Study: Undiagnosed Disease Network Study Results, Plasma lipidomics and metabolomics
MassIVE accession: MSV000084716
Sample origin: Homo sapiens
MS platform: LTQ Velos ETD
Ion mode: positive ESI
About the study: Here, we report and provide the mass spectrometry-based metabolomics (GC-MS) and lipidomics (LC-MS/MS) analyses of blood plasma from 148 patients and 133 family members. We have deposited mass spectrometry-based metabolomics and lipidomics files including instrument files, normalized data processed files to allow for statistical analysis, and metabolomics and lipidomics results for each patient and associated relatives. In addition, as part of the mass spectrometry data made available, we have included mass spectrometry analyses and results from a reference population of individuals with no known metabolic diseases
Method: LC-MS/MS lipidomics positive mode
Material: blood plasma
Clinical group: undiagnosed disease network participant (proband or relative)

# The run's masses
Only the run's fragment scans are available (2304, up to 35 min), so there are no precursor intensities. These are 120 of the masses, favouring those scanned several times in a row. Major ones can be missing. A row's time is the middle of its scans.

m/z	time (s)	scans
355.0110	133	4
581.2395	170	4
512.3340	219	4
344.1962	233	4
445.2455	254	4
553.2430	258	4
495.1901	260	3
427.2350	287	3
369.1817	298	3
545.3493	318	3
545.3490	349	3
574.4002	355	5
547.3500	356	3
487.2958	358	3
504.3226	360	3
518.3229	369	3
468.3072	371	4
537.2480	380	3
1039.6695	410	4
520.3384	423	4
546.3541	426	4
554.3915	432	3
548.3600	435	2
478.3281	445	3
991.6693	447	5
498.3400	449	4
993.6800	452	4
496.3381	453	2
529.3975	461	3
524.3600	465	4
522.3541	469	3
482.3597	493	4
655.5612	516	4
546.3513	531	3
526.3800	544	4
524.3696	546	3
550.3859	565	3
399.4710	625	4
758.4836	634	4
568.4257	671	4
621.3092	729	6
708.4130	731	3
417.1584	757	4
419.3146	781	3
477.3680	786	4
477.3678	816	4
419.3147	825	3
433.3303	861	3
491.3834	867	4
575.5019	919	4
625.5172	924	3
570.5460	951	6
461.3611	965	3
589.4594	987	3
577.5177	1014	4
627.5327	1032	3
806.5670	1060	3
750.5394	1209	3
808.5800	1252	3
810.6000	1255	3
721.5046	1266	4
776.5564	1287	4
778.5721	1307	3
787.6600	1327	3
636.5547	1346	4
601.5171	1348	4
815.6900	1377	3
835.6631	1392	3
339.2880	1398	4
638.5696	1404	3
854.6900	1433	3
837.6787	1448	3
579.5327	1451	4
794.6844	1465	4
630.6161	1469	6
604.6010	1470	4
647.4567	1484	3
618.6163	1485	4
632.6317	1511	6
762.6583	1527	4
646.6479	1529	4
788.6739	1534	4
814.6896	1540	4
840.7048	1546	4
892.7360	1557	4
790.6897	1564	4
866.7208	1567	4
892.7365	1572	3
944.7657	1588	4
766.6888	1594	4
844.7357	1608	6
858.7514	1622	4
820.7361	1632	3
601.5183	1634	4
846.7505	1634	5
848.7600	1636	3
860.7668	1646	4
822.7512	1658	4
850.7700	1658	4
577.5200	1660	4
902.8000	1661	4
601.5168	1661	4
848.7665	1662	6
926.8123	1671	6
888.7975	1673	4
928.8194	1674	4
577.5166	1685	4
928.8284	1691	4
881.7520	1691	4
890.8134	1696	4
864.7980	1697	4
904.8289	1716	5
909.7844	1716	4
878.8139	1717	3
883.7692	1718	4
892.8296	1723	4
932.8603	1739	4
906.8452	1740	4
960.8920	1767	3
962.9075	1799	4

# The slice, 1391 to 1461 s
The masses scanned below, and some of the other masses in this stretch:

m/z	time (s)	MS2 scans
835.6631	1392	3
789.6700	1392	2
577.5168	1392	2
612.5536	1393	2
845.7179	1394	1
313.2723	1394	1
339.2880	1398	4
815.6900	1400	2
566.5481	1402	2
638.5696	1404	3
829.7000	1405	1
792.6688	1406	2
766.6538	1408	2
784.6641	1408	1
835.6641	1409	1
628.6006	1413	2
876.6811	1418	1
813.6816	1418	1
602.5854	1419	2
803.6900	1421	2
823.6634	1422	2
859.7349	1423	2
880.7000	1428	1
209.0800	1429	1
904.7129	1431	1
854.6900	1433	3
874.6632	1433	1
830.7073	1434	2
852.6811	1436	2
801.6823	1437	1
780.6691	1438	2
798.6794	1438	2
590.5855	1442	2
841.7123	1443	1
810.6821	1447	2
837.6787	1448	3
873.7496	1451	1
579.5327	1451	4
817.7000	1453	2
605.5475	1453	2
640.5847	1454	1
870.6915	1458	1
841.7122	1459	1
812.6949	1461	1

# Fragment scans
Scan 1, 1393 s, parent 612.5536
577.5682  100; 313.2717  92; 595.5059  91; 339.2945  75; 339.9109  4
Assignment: Tentative composition C37H74NO5+. Some main peaks are unassigned, so the spectrum may be mixed.

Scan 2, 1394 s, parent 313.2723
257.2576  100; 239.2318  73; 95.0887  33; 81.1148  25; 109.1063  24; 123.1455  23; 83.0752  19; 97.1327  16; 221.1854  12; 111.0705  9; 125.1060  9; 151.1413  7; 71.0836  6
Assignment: The ion is C19H37O3+. A better scan would help confirm this. Some main peaks are unassigned, so the spectrum may be mixed.

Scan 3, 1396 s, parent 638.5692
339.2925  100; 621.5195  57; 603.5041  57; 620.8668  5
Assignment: Tentative composition C39H76NO5+. Some main peaks are unassigned, so the spectrum may be mixed.

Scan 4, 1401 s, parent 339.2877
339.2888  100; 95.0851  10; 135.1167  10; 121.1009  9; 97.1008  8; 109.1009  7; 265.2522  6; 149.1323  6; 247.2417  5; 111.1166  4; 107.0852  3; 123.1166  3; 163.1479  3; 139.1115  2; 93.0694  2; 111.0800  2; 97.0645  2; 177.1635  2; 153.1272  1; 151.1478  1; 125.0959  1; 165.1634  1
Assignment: The ion is C21H39O3+.
Peak formulas, by exact mass:
93.0694 C7H9+
95.0851 C7H11+
97.0645 C6H9O+
97.1008 C7H13+
107.0852 C8H11+
109.1009 C8H13+
111.0800 C7H11O+
111.1166 C8H15+
121.1009 C9H13+
123.1166 C9H15+
125.0959 C8H13O+
135.1167 C10H15+
139.1115 C9H15O+
149.1323 C11H17+
151.1478 C11H19+
153.1272 C10H17O+
163.1479 C12H19+
165.1634 C12H21+
177.1635 C13H21+
247.2417 C18H31+ (loss of C3H8O3)
265.2522 C18H33O+ (loss of C3H6O2)
339.2888 C21H39O3+ precursor

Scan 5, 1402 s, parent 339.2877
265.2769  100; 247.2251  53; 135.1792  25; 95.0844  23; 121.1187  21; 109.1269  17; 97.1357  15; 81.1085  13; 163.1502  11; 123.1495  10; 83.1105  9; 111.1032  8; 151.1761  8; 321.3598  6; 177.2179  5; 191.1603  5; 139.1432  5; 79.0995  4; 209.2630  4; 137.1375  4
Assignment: The ion is C21H39O3+. A better scan would help confirm this. Some main peaks are unassigned, so the spectrum may be mixed.

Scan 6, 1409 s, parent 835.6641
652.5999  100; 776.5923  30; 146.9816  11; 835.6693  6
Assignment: [M+Na]+ of SM 42:2;O2, C47H93N2O6P.
Peak formulas, by exact mass:
146.9816 C2H5NaO4P+
776.5923 C44H84NNaO6P+ (loss of C3H9N)
835.6693 C47H93N2NaO6P+ precursor

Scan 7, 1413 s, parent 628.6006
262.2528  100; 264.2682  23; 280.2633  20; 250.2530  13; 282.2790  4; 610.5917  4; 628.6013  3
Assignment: The ion is C42H78NO2+.
Peak formulas, by exact mass:
250.2530 C17H32N+
262.2528 C18H32N+
264.2682 C18H34N+
280.2633 C18H34NO+
282.2790 C18H36NO+
628.6013 C42H78NO2+ precursor

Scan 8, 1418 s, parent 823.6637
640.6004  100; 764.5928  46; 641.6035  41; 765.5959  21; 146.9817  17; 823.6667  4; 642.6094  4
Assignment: Ion C46H93N2NaO6P+, likely [M+Na]+ of C46H93N2O6P; structure open. Class: Sphingolipids.
Peak formulas, by exact mass:
146.9817 C2H5NaO4P+
764.5928 C43H84NNaO6P+ (loss of C3H9N)
823.6667 C46H93N2NaO6P+ precursor

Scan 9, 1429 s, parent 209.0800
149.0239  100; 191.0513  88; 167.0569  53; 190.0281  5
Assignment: Tentative composition C11H13O4+. A better scan would help confirm this. Some main peaks are unassigned, so the spectrum may be mixed.

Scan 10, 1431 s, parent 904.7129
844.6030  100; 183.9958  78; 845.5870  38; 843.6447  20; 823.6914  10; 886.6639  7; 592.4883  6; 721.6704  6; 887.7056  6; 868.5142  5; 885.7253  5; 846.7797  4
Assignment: Tentative composition C54H99NO7P+. A better scan would help confirm this.

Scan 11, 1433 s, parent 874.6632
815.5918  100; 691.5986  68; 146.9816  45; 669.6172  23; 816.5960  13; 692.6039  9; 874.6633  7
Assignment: Likely the lipid PC O-42:4 (C50H94NO7P, [M+Na]+). Another ion of the same compound would help confirm this.
Peak formulas, by exact mass:
146.9816 C2H5NaO4P+
815.5918 C47H85NaO7P+ (loss of C3H9N)
874.6633 C50H94NNaO7P+ precursor

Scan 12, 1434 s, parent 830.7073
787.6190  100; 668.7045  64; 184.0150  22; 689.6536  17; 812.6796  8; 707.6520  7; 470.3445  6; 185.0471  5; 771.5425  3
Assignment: Tentative composition C47H97N3O6P+. Another ion of the same compound would help confirm this.
Peak formulas, by exact mass:
184.0150 C7H7NO3P+

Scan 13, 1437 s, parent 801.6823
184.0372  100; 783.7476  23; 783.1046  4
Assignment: Tentative composition C46H94N2O6P+. A better scan would help confirm this.
Peak formulas, by exact mass:
184.0372 C4H11NO5P+

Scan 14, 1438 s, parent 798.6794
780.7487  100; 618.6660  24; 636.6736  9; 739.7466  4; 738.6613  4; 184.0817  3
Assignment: The ion is C47H92NO8+. A better scan would help confirm this. Some main peaks are unassigned, so the spectrum may be mixed.

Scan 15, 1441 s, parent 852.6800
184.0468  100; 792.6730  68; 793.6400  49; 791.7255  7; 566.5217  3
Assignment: Comes out with scan 11, and together they fit one molecule, C50H94NO7P, as [M+Na]+ there and [M+H]+ here. That would make the ion C50H95NO7P+.

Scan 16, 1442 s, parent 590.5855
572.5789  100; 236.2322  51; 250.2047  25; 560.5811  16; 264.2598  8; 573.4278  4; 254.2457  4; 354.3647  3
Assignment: The ion is C39H76NO2+. A better scan would help confirm this.

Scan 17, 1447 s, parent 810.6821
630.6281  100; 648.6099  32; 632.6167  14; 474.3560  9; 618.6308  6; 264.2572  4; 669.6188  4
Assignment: The ion is C48H92NO8+. Class: Sphingolipids. A better scan would help confirm this.

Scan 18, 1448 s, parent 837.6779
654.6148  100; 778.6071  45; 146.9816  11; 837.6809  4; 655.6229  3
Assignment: Likely the lipid SM 42:1;O2 (C47H95N2O6P, [M+Na]+).
Peak formulas, by exact mass:
146.9816 C2H5NaO4P+
778.6071 C44H86NNaO6P+ (loss of C3H9N)
837.6809 C47H95N2NaO6P+ precursor

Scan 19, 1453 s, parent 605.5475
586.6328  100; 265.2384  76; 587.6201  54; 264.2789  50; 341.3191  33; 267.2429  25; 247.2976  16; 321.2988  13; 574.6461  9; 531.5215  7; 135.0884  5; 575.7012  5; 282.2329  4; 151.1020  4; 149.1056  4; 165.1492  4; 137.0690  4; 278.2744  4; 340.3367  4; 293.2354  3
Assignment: The ion is C39H73O4+. A better scan would help confirm this. Some main peaks are unassigned, so the spectrum may be mixed.

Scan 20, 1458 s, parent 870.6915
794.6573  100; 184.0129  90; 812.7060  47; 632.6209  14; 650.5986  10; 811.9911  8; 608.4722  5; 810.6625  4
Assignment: Tentative composition C50H97NO8P+. A better scan would help confirm this.

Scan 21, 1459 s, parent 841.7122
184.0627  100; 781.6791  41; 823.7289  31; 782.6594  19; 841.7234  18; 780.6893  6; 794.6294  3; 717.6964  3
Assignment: Likely the lipid SM 44:2;O2 (C49H97N2O6P, [M+H]+). A better scan would help confirm this.
Peak formulas, by exact mass:
184.0627 C11H8N2O+•
781.6791 C48H94O5P+ (loss of CH4N2O)
841.7234 C49H98N2O6P+ precursor

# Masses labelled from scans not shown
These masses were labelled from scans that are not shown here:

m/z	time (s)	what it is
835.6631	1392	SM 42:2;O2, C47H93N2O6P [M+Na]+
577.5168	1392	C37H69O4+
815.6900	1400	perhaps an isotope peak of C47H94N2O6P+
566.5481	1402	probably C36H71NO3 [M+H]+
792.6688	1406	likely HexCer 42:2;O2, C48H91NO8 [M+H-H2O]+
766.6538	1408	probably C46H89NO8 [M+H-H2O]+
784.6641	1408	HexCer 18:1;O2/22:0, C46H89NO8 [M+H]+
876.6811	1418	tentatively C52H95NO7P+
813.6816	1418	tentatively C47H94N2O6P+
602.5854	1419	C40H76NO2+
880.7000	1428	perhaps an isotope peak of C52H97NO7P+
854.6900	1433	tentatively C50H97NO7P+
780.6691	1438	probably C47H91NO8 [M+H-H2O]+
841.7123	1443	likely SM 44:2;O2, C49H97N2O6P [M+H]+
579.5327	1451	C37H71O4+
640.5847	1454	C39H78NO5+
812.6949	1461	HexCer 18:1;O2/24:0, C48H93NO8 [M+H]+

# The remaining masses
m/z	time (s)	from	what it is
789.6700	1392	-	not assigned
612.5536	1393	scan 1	tentatively C37H74NO5+ (the spectrum may be mixed)
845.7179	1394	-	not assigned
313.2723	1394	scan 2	probably C19H37O3+ (the spectrum may be mixed)
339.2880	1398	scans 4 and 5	C21H39O3+
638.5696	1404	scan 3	tentatively C39H76NO5+ (the spectrum may be mixed)
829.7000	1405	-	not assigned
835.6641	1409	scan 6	SM 42:2;O2, C47H93N2O6P [M+Na]+
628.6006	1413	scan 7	C42H78NO2+
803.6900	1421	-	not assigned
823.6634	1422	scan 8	probably C46H93N2O6P [M+Na]+
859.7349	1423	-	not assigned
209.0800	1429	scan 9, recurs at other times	tentatively C11H13O4+ (the spectrum may be mixed) (perhaps background, or a peak's tail)
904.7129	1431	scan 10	tentatively C54H99NO7P+
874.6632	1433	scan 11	likely PC O-42:4, C50H94NO7P [M+Na]+
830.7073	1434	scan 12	tentatively C47H97N3O6P+
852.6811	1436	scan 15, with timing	probably [M+H]+ of the molecule that gives 874.6632 (likely PC O-42:4)
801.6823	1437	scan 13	tentatively C46H94N2O6P+
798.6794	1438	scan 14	probably C47H92NO8+ (the spectrum may be mixed)
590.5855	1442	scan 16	probably C39H76NO2+
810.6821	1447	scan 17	probably C48H92NO8+
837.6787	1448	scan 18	likely SM 42:1;O2, C47H95N2O6P [M+Na]+
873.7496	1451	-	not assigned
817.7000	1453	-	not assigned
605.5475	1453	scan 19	probably C39H73O4+ (the spectrum may be mixed)
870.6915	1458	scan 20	tentatively C50H97NO8P+
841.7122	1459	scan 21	likely SM 44:2;O2, C49H97N2O6P [M+H]+

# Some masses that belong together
- At 1433 s, 2 masses probably come from one molecule, likely PC O-42:4 (C50H94NO7P): 874.6632 [M+Na]+ and 852.6811 [M+H]+.